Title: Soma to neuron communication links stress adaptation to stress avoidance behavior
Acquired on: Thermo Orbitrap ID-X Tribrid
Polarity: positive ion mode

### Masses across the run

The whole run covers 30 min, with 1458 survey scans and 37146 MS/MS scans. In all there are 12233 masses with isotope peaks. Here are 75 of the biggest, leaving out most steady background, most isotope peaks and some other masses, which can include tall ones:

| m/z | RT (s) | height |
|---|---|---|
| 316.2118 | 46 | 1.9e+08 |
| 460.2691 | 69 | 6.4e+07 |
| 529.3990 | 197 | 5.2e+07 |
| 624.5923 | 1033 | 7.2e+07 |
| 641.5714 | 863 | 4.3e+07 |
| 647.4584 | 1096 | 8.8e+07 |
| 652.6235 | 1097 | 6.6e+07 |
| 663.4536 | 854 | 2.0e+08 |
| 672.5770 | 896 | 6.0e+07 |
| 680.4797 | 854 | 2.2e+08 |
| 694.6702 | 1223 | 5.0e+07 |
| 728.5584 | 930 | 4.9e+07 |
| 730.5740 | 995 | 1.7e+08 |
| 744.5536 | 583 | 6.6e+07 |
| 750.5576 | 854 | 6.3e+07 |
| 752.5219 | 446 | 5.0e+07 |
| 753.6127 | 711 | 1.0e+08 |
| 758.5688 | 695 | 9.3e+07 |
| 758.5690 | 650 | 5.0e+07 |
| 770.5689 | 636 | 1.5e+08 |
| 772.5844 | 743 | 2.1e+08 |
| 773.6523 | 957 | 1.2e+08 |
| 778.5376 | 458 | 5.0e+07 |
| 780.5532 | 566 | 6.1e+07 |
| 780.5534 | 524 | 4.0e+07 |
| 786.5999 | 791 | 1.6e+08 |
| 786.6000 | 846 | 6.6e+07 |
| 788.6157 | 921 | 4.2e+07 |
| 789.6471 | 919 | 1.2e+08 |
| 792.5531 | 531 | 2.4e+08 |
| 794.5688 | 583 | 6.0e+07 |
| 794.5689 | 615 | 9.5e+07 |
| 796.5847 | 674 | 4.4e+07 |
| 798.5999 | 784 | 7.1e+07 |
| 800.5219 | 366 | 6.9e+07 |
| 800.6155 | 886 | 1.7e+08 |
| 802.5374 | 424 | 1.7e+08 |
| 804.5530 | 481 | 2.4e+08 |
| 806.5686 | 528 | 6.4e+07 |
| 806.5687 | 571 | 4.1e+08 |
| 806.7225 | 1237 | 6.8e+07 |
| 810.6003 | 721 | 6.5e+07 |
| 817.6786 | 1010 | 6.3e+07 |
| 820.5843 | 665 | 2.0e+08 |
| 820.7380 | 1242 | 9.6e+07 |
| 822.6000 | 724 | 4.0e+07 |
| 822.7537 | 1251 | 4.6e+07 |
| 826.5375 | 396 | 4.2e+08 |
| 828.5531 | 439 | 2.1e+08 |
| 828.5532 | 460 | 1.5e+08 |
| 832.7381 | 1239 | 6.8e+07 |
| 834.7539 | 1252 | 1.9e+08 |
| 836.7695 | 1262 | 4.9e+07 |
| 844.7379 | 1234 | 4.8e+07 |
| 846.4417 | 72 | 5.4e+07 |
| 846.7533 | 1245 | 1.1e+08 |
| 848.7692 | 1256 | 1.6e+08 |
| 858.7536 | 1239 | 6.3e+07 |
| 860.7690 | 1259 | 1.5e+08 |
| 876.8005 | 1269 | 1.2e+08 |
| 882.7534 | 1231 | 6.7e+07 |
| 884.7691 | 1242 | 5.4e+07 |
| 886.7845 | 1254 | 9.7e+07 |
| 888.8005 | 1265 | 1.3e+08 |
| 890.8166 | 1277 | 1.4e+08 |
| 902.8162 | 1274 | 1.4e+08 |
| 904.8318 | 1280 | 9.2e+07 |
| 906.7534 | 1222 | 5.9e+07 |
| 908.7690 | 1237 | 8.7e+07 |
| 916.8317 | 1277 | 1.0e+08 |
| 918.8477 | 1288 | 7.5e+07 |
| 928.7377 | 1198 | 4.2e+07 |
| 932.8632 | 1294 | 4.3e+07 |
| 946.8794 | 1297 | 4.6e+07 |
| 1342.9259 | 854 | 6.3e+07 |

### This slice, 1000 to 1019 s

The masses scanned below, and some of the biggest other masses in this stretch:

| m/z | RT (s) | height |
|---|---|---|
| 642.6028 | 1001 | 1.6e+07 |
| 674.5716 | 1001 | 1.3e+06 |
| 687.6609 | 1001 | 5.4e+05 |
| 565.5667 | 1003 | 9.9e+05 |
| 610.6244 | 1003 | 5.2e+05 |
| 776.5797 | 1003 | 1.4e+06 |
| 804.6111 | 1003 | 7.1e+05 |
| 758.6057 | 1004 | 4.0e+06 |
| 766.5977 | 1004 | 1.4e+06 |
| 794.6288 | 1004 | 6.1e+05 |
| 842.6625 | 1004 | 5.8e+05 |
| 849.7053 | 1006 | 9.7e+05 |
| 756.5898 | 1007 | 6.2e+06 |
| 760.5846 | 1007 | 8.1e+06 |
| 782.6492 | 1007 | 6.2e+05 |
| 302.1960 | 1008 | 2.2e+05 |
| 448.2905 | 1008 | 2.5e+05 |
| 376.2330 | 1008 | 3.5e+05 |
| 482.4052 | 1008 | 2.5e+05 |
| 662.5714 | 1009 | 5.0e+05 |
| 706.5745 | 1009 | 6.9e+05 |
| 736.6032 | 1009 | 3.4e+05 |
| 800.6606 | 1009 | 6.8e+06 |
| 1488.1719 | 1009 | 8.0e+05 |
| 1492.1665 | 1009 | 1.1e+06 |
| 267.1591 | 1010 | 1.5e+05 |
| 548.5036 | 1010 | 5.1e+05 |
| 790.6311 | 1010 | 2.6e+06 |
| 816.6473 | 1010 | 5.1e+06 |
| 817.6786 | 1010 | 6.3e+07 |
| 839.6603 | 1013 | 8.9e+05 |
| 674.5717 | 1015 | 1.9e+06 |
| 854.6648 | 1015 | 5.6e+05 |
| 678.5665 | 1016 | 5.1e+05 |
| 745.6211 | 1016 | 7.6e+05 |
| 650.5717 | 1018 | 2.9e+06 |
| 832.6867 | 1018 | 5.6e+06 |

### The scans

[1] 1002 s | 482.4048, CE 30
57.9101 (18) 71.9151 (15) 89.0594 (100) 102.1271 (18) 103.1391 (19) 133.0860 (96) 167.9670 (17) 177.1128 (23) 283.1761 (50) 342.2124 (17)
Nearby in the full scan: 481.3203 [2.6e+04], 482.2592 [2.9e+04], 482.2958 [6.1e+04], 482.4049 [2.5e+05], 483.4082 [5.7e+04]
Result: C25H56NO7+; most likely C25H52O7 as [M+NH4]+. No structure assigned. (p = 0.92) Likely class: Organooxygen compounds. This scan alone may not settle the call.

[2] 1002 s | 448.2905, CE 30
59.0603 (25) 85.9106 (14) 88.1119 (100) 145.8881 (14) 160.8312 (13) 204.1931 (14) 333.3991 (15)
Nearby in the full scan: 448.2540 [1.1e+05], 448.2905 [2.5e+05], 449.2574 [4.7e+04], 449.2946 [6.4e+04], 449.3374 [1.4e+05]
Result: By mass alone: 88.1119 C5H14N+, 59.0603 C2H7N2+.

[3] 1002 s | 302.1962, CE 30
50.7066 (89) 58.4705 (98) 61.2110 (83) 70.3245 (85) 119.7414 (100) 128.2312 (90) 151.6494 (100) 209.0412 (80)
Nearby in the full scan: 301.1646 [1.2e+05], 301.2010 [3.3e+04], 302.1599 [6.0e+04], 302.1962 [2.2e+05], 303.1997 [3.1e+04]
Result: Best ion formula, uncertain: C15H28NO5+. This scan alone may not settle the call. Some main peaks are unassigned, so the spectrum may be mixed.

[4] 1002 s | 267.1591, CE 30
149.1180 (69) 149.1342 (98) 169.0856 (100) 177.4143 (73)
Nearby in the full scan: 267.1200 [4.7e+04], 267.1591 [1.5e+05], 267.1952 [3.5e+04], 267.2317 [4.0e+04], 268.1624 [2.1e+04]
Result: Best ion formula, uncertain: C15H23O4+. Some main peaks are unassigned, so the spectrum may be mixed.

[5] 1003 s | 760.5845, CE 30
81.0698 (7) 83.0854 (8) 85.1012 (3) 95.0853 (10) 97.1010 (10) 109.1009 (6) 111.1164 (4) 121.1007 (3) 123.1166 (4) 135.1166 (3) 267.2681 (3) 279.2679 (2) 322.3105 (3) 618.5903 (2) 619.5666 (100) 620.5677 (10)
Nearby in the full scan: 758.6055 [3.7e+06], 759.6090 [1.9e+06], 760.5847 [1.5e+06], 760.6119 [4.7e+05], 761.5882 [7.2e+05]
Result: Level 3: PE 37:1 | C42H82NO8P | [M+H]+. Sum composition; the individual chains are not resolved.
Annotated peaks: 111.1164 C8H15+ | 109.1009 C8H13+ | 97.1010 C7H13+ | 95.0853 C7H11+ | 83.0854 C6H11+ | 81.0698 C6H9+

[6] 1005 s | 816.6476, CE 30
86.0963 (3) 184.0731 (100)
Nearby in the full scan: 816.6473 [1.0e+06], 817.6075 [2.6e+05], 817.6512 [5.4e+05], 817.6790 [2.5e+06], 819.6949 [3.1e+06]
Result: C46H91NO8P+; most likely C46H90NO8P as [M+H]+. No structure assigned. (p = 0.99). Likely class: Glycerophospholipids.
Annotated peaks: 184.0731 C5H15NO4P+

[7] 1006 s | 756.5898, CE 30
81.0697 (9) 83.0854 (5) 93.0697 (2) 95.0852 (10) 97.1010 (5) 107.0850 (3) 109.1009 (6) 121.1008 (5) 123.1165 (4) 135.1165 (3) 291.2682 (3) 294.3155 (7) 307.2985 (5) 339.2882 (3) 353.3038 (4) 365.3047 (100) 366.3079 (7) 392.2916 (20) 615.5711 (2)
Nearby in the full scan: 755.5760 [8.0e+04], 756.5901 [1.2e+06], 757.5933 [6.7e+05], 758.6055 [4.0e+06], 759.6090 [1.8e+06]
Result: C43H83NO7P+; most likely C43H82NO7P as [M+H]+. No structure assigned. (p = 1.00). Likely class: Glycerophospholipids.
Annotated peaks: 392.2916 C20H43NO4P+ | 365.3047 C23H41O3+ | 353.3038 C22H41O3+ | 307.2985 C21H39O+ | 294.3155 C20H40N+ | 123.1165 C9H15+ | 121.1008 C9H13+ | 109.1009 C8H13+ | 97.1010 C7H13+ | 95.0852 C7H11+ | 83.0854 C6H11+ | 81.0697 C6H9+

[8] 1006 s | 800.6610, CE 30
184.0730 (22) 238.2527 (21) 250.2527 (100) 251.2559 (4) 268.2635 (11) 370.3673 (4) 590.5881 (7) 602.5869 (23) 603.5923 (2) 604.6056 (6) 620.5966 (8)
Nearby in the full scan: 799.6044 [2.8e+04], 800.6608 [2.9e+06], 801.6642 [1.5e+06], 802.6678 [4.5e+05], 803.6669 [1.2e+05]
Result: Lipid HexCer 40:1;O3 (C46H89NO9, [M+H]+); chains and positions are not fixed. (p = 0.95).
Annotated peaks: 620.5966 C40H78NO3+ | 602.5869 C40H76NO2+ | 268.2635 C17H34NO+ | 250.2527 C17H32N+ | 238.2527 C16H32N+

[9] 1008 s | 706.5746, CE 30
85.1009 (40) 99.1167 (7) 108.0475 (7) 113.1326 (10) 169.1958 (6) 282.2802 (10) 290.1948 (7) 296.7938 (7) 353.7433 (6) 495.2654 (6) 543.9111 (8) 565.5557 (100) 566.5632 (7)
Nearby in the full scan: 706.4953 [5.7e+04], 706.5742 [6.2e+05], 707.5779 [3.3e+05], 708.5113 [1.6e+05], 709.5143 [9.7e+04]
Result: The ion is C39H81NO7P+. (p = 0.96). Likely class: Glycerophospholipids.
Annotated peaks: 565.5557 C37H73O3+ | 113.1326 C8H17+ | 99.1167 C7H15+ | 85.1009 C6H13+

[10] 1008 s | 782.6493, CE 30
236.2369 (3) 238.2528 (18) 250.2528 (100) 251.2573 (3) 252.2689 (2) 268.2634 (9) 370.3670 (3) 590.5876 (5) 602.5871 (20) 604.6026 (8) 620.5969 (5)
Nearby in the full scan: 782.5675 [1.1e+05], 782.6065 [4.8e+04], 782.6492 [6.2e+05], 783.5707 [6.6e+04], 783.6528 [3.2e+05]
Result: Elutes with scan 8, and together they fit one molecule, C46H89NO9, as [M+H]+ there and [M+H-H2O]+ here. The ion is then C46H88NO8+.
Annotated peaks: 620.5969 C40H78NO3+ | 604.6026 C40H78NO2+ | 602.5871 C40H76NO2+ | 268.2634 C17H34NO+ | 250.2528 C17H32N+ | 238.2528 C16H32N+

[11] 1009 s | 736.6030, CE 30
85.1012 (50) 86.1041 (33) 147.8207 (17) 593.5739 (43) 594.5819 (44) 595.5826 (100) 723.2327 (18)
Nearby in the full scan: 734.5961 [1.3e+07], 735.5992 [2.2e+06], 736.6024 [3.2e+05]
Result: Mass differences fit C2H8NO4P to 595.5826. By mass alone: 85.1012 C6H13+.

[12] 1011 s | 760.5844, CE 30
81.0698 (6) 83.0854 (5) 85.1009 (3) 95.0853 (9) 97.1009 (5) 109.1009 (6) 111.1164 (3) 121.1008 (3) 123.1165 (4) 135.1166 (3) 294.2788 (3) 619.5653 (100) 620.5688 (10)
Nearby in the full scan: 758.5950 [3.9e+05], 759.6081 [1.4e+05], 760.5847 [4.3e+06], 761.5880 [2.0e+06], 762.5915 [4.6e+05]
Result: Lipid: PE 37:1 (C42H82NO8P, [M+H]+).
Annotated peaks: 619.5653 C40H75O4+ | 109.1009 C8H13+ | 97.1009 C7H13+ | 95.0853 C7H11+ | 83.0854 C6H11+ | 81.0698 C6H9+

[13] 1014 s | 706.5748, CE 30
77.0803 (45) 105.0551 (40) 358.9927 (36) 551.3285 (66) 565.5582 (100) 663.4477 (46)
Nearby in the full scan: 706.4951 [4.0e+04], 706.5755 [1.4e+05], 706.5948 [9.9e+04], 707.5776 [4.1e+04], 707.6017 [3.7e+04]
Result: Best ion formula, uncertain: C39H81NO7P+. This scan alone may not settle the call. The spectrum may be mixed.

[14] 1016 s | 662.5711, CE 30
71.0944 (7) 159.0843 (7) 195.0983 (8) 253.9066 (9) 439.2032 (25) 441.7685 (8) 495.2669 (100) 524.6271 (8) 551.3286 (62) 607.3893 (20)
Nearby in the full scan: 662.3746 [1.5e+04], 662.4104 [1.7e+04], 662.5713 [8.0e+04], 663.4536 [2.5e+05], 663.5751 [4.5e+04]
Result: The ion is C41H76NO5+. Some main peaks are unassigned, so the spectrum may be mixed.

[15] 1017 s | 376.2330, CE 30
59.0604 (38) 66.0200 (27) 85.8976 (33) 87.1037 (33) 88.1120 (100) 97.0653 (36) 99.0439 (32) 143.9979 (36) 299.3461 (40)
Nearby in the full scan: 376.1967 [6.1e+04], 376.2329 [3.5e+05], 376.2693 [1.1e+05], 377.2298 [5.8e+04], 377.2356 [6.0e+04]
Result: Best ion formula, uncertain: C18H34NO7+. This scan alone may not settle the call. (p = 0.85).
Annotated peaks: 99.0439 C5H7O2+ | 97.0653 C6H9O+ | 88.1120 C5H14N+

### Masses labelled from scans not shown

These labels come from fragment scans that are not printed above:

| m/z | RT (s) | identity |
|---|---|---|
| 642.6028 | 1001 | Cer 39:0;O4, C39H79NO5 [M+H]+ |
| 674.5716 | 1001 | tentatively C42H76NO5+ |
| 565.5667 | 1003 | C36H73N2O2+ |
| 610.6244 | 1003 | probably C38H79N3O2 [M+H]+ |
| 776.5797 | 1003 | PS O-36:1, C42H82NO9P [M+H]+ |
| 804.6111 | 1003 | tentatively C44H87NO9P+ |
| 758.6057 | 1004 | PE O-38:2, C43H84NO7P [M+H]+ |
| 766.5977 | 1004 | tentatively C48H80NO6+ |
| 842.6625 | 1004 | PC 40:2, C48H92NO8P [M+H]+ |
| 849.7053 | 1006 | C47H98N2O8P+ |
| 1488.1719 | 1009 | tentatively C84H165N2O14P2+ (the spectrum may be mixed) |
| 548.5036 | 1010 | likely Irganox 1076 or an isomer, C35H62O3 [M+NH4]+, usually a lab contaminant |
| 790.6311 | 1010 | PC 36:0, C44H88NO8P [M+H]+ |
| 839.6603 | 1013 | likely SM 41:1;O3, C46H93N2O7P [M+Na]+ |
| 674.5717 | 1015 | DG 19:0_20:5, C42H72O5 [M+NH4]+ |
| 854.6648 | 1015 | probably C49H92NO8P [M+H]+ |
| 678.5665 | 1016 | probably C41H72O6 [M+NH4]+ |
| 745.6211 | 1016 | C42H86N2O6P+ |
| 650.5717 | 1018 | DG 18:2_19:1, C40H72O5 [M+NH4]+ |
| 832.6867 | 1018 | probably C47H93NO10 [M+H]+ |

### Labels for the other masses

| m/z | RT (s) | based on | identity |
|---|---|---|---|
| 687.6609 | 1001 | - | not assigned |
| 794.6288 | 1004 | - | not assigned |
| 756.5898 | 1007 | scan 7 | probably C43H82NO7P [M+H]+ |
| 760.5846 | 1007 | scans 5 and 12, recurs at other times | PE 37:1, C42H82NO8P [M+H]+ (perhaps background, or a peak's tail) |
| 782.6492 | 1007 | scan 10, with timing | probably [M+H-H2O]+ of the molecule that gives 800.6606 (HexCer 40:1;O3) |
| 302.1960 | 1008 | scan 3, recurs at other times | tentatively C15H28NO5+ (the spectrum may be mixed) (perhaps background, or a peak's tail) |
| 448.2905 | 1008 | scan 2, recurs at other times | not assigned (perhaps background, or a peak's tail) |
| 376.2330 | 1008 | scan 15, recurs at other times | tentatively C18H34NO7+ (perhaps background, or a peak's tail) |
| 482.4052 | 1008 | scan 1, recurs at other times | probably C25H52O7 [M+NH4]+ (perhaps background, or a peak's tail) |
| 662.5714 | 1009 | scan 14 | probably C41H76NO5+ (the spectrum may be mixed) |
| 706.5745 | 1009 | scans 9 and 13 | C39H81NO7P+ |
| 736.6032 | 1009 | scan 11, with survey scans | probably an isotope peak of 732.5898 |
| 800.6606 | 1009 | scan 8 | HexCer 40:1;O3, C46H89NO9 [M+H]+ |
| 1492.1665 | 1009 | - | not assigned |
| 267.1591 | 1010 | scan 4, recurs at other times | tentatively C15H23O4+ (the spectrum may be mixed) (perhaps background, or a peak's tail) |
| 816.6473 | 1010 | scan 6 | probably C46H90NO8P [M+H]+ |
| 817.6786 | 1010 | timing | probably [M+H]+ of the molecule that gives 839.6603 (likely SM 41:1;O3) |

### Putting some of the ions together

- At 1009 s, 2 masses probably come from one molecule, HexCer 40:1;O3 (C46H89NO9): 800.6606 [M+H]+ and 782.6492 [M+H-H2O]+.
- At 1013 s, 2 masses probably come from one molecule, likely SM 41:1;O3 (C46H93N2O7P): 839.6603 [M+Na]+ and 817.6786 [M+H]+.